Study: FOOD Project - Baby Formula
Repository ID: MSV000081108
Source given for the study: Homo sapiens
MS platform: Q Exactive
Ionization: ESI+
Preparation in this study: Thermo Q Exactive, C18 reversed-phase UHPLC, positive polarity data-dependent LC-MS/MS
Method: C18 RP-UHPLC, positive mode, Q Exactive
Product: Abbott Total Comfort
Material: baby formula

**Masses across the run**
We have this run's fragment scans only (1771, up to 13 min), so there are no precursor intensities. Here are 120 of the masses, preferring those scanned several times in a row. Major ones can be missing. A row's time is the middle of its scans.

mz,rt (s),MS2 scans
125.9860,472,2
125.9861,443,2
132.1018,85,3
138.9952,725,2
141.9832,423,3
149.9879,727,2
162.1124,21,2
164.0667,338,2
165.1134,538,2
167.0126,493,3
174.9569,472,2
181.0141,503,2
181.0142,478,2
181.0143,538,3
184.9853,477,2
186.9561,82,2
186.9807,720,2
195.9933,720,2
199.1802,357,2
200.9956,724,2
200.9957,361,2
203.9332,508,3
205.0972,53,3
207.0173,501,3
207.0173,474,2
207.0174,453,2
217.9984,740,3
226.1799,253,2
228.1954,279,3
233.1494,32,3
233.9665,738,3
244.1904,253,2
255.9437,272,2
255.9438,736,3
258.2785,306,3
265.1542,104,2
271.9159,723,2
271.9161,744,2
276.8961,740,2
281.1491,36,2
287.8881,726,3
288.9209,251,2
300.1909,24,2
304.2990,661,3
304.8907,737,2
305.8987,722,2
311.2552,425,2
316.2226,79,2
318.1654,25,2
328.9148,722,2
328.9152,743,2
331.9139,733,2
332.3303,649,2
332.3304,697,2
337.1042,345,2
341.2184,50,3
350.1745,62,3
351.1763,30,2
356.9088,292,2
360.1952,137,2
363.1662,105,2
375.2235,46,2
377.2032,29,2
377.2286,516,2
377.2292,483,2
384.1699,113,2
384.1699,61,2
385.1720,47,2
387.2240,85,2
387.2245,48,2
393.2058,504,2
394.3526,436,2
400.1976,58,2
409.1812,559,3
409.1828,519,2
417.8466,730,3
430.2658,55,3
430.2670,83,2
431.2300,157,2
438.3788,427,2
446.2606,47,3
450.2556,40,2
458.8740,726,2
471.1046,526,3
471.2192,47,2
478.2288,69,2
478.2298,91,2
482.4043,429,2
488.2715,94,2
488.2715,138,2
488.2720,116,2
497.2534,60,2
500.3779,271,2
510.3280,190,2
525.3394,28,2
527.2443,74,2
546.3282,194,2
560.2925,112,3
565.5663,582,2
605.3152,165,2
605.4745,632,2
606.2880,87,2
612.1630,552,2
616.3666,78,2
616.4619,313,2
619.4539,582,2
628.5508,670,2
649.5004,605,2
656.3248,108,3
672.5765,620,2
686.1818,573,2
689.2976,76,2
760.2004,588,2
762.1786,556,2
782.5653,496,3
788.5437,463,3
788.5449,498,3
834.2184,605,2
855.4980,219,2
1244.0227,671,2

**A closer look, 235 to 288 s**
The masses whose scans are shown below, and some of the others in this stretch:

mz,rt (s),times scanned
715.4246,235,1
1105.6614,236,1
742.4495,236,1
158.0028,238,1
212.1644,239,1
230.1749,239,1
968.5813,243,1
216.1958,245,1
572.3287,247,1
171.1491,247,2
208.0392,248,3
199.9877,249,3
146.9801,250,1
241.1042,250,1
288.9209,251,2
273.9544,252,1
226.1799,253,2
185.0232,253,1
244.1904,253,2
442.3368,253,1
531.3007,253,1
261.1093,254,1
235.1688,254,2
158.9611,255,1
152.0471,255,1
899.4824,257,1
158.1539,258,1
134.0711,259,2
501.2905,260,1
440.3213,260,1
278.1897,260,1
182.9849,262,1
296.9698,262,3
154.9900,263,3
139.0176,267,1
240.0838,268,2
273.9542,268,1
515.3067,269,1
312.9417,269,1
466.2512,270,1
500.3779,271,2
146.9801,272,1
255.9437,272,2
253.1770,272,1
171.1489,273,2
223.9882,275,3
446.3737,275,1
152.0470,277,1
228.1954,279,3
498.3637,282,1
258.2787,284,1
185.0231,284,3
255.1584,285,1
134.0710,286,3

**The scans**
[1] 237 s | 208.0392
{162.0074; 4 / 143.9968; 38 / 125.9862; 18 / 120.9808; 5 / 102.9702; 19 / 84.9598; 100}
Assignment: Probably not a sample metabolite as such: calcium adduct ion, CaC7H10N3O2+.

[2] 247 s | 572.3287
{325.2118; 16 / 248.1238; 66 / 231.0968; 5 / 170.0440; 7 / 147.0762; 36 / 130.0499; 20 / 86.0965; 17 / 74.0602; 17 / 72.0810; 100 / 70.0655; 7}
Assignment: Small ions: 147.0762 C5H11N2O3+, 130.0499 C5H8NO3+, 86.0965 C5H12N+, 74.0602 C3H8NO+, 72.0810 C4H10N+, 70.0655 C4H8N+. Possible markers: 86.0965 (leucine or isoleucine immonium). Candidate ion formulas, none certain: C26H46N5O9+, score 0.30.

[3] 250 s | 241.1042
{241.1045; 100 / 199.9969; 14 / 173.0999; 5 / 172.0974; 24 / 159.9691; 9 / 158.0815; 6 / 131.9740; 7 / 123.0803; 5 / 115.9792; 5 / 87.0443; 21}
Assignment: Small ions: 172.0974 C8H14NO3+, 87.0443 C4H7O2+.

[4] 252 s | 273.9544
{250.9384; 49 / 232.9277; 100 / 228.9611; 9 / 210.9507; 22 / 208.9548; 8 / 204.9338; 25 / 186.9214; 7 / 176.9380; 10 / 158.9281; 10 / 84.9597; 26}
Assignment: Reads as inorganic or metal-containing ion.

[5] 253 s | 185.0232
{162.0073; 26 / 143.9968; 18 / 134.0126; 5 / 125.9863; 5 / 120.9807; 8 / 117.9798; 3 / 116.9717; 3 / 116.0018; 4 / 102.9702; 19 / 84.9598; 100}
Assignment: Probably not a sample metabolite as such: calcium adduct ion, CaC5H9N2O3+.

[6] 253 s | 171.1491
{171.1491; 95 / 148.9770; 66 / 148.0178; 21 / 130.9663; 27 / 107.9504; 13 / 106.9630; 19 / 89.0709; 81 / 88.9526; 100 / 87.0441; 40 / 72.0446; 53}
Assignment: Likely formula C9H18N2O ([M+H]+, ion C9H19N2O+). Some main peaks are unassigned, so the spectrum may be mixed.

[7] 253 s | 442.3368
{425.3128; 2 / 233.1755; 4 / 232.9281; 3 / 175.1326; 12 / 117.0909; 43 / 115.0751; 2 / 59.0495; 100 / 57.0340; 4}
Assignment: Likely PPG (7), CC(O)COC(C)COC(C)COC(C)COC(C)COC(C)COC(C)CO (C21H44O8, [M+NH4]+).
Peaks: 233.1755: C12H25O4+; 175.1326: C9H19O3+; 117.0909: C6H13O2+; 59.0495: C3H7O+; 57.0340: C3H5O+
Candidates for C21H44O8 [M+NH4]+, with the chance of each: 0.86 PPG (7), CC(O)COC(C)COC(C)COC(C)COC(C)COC(C)COC(C)CO; 0.03 CC(O)COCC(C)OCC(C)OCC(C)OCC(C)OCC(C)OCC(C)O; 0.11 not listed

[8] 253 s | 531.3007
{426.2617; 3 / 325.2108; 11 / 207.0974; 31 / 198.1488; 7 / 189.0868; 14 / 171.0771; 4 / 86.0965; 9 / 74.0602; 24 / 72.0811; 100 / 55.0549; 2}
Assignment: Small ions: 86.0965 C5H12N+, 74.0602 C3H8NO+, 72.0811 C4H10N+.

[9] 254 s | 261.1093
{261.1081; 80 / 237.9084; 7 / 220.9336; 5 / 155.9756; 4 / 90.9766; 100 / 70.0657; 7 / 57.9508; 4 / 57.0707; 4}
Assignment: Reads as inorganic or metal-containing ion.

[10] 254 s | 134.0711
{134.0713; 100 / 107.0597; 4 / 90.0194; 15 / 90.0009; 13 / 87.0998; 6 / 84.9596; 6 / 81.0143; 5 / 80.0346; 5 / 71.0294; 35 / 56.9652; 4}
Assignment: Best ion formula, uncertain: C7H8N3+. This spectrum alone may not be enough to confirm it.

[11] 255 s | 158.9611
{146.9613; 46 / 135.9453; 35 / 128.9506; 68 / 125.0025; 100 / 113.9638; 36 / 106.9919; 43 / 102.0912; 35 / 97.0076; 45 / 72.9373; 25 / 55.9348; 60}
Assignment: Reads as inorganic or metal-containing ion.

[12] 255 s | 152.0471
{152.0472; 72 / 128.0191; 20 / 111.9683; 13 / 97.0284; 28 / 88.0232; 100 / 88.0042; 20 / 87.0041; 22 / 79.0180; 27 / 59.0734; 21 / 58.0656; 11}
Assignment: Small ions: 97.0284 C5H5O2+, 79.0180 C5H3O+, 58.0656 C3H8N+.

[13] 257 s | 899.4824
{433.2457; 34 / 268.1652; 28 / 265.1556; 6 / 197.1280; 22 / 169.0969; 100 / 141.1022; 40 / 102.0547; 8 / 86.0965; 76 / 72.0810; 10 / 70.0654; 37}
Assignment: Small ions: 141.1022 C7H13N2O+, 102.0547 C4H8NO2+, 86.0965 C5H12N+, 72.0810 C4H10N+, 70.0654 C4H8N+. Possible markers: 86.0965 (leucine or isoleucine immonium), 70.0654 (proline immonium).

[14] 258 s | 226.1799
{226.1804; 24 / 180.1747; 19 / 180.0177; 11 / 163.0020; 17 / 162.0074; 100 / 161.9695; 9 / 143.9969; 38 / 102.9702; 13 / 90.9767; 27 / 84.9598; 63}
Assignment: Best ion formula, uncertain: C13H24NO2+. Some main peaks are unassigned, so the spectrum may be mixed.

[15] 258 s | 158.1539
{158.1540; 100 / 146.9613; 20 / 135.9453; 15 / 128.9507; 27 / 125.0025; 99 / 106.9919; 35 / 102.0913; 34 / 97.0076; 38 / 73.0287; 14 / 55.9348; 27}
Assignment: Best ion formula, uncertain: C9H20NO+. Some main peaks are unassigned, so the spectrum may be mixed.

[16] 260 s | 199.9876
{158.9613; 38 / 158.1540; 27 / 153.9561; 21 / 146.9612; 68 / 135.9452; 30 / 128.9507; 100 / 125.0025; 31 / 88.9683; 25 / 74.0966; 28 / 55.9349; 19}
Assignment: Probably not a sample metabolite as such: iron adduct ion, FeC5H8N2O3+.

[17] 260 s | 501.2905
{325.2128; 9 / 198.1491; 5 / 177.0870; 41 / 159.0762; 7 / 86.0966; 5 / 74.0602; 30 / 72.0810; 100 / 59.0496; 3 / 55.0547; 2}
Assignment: Small ions: 159.0762 C6H11N2O3+, 86.0966 C5H12N+, 74.0602 C3H8NO+, 72.0810 C4H10N+. Candidate ion formulas, none certain: C23H41N4O8+, score 0.08.

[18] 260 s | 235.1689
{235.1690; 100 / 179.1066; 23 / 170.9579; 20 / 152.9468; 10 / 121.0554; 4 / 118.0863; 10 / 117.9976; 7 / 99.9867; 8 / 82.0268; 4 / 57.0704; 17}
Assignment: The ion is C15H23O2+. This scan alone may not settle the call.

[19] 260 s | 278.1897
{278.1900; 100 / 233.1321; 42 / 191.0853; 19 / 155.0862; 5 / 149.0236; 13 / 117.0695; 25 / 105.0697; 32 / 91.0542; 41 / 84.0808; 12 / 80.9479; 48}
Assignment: The ion is C20H24N+. Class: Dibenzocycloheptenes.
Peaks: 278.1900: C20H24N+ (precursor); 233.1321: C18H17+ (loss of C2H7N); 191.0853: C15H11+ (loss of C5H13N); 155.0862: C12H11+; 117.0695: C9H9+; 105.0697: C8H9+; 91.0542: C7H7+; 84.0808: C5H10N+

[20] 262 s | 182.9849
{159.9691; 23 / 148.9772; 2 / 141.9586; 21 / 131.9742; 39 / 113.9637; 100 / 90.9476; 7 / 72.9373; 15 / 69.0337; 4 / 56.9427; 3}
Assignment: Reads as inorganic or metal-containing ion.

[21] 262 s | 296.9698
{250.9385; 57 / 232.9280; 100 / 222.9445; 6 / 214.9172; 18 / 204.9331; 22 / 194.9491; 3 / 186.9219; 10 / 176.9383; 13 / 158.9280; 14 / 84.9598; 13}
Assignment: Reads as inorganic or metal-containing ion.

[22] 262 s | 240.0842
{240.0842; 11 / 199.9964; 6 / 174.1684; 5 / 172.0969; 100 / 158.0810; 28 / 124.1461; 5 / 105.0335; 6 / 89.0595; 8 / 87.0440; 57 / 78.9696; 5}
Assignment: Small ions: 172.0969 C8H14NO3+, 158.0810 C7H12NO3+, 89.0595 C4H9O2+, 87.0440 C4H7O2+. Candidate ion formulas, none certain: C9H15NNaO5+, score 0.24.

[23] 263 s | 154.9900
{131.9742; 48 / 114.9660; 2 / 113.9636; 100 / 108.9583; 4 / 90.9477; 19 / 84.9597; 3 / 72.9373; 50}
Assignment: Reads as inorganic or metal-containing ion.

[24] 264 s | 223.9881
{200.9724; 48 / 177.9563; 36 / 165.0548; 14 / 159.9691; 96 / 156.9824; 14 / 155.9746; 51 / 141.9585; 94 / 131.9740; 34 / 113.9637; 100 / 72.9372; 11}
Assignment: Reads as inorganic or metal-containing ion.

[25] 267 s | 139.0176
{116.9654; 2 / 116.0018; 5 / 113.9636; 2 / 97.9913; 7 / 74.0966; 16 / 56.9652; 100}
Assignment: Reads as inorganic or metal-containing ion.

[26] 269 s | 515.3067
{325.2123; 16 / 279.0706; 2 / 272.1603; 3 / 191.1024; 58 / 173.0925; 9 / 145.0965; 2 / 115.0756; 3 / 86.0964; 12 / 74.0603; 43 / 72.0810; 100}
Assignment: Small ions: 173.0925 C7H13N2O3+, 86.0964 C5H12N+, 74.0603 C3H8NO+, 72.0810 C4H10N+. Candidate ion formulas, none certain: C24H43N4O8+, score 0.23.

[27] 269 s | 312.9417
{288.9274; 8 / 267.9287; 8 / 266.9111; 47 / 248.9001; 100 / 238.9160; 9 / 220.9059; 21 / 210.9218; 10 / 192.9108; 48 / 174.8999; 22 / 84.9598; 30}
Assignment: Reads as inorganic or metal-containing ion.

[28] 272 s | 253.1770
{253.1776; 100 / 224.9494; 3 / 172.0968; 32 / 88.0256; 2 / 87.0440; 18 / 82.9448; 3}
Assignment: Small ions: 87.0440 C4H7O2+.

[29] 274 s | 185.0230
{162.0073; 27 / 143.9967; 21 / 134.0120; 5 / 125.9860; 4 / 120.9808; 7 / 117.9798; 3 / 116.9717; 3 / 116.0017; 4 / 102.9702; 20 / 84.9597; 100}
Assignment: Probably not a sample metabolite as such: calcium adduct ion, CaC5H9N2O3+.

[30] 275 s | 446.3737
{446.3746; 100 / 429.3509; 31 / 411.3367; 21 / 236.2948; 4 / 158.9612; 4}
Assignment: The ion is C27H48N3O2+. This scan alone may not settle the call.

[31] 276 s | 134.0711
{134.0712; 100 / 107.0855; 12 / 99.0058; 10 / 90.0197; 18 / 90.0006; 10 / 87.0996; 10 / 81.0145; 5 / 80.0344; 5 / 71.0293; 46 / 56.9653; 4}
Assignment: Unknown.

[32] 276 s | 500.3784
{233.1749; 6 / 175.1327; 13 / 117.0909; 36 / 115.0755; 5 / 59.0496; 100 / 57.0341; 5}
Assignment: Likely PPG (8), CC(O)COC(C)COC(C)COC(C)COC(C)COC(C)COC(C)COC(C)CO (C24H50O9, [M+NH4]+).
Peaks: 233.1749: C12H25O4+; 175.1327: C9H19O3+; 117.0909: C6H13O2+; 115.0755: C6H11O2+; 59.0496: C3H7O+; 57.0341: C3H5O+
Candidates for C24H50O9 [M+NH4]+, with the chance of each: 0.72 PPG (8), CC(O)COC(C)COC(C)COC(C)COC(C)COC(C)COC(C)COC(C)CO; 0.06 CC(O)COC(C)COC(C)COC(C)COCC(C)OCC(C)OCC(C)OCC(C)O; 0.22 not listed

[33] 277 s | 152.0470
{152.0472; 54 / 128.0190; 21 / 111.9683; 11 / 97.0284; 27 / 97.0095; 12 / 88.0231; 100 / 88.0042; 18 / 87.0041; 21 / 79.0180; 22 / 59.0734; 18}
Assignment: Small ions: 97.0284 C5H5O2+, 79.0180 C5H3O+.

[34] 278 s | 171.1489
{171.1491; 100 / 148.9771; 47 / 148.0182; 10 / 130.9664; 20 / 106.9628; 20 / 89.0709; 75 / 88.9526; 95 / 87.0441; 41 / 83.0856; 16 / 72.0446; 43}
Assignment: Likely formula C9H18N2O ([M+H]+, ion C9H19N2O+). Some main peaks are unassigned, so the spectrum may be mixed.

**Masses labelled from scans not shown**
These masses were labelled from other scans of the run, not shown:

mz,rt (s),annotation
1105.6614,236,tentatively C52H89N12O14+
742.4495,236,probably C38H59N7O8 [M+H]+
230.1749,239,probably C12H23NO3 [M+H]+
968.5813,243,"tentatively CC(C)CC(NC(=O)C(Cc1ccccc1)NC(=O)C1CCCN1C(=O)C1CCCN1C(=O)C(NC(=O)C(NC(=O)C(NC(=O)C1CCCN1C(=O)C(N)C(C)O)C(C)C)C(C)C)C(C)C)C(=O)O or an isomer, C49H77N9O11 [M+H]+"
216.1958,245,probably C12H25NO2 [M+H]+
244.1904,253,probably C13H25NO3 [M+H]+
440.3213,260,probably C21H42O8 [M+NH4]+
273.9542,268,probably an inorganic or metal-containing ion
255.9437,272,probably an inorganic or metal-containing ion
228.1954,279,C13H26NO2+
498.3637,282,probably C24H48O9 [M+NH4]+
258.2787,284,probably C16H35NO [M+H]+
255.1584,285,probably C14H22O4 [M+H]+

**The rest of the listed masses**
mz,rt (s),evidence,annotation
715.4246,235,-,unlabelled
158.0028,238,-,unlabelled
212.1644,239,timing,probably [M+H-H2O]+ of the molecule that gives 230.1749 (C12H23NO3)
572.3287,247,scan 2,unlabelled
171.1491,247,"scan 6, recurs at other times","probably C9H18N2O [M+H]+ (the spectrum may be mixed) (perhaps background, or a peak's tail)"
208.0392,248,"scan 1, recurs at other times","probably a calcium adduct ion (perhaps background, or a peak's tail)"
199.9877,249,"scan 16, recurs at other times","probably an iron adduct ion (perhaps background, or a peak's tail)"
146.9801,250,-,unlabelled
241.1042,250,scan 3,unlabelled
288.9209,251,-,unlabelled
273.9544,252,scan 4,probably an inorganic or metal-containing ion
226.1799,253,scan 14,tentatively C13H24NO2+ (the spectrum may be mixed)
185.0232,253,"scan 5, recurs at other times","probably a calcium adduct ion (perhaps background, or a peak's tail)"
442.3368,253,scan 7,"likely PPG (7), C21H44O8 [M+NH4]+, usually a lab contaminant"
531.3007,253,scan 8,unlabelled
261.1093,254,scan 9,probably an inorganic or metal-containing ion
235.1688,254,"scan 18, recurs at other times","probably C15H23O2+ (perhaps background, or a peak's tail)"
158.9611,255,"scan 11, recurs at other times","probably an inorganic or metal-containing ion (perhaps background, or a peak's tail)"
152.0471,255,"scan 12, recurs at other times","unlabelled (perhaps background, or a peak's tail)"
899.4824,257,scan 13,unlabelled
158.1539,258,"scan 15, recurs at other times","tentatively C9H20NO+ (the spectrum may be mixed) (perhaps background, or a peak's tail)"
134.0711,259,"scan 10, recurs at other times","tentatively C7H8N3+ (perhaps background, or a peak's tail)"
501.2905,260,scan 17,unlabelled
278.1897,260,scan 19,C20H24N+
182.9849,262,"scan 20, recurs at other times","probably an inorganic or metal-containing ion (perhaps background, or a peak's tail)"
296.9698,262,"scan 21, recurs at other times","probably an inorganic or metal-containing ion (perhaps background, or a peak's tail)"
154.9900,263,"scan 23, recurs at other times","probably an inorganic or metal-containing ion (perhaps background, or a peak's tail)"
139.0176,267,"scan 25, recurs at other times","probably an inorganic or metal-containing ion (perhaps background, or a peak's tail)"
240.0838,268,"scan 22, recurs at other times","unlabelled (perhaps background, or a peak's tail)"
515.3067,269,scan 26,unlabelled
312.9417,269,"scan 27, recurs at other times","probably an inorganic or metal-containing ion (perhaps background, or a peak's tail)"
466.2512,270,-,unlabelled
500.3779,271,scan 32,"likely PPG (8), C24H50O9 [M+NH4]+, usually a lab contaminant"
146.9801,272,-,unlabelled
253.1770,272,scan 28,unlabelled
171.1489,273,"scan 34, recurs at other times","probably C9H18N2O [M+H]+ (the spectrum may be mixed) (perhaps background, or a peak's tail)"
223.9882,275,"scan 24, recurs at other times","probably an inorganic or metal-containing ion (perhaps background, or a peak's tail)"
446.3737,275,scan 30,probably C27H48N3O2+
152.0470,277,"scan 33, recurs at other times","unlabelled (perhaps background, or a peak's tail)"
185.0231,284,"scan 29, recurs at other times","probably a calcium adduct ion (perhaps background, or a peak's tail)"
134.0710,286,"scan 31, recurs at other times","unlabelled (perhaps background, or a peak's tail)"

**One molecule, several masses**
- At 239 s, 2 masses probably come from one molecule, C12H23NO3: 230.1749 [M+H]+ and 212.1644 [M+H-H2O]+.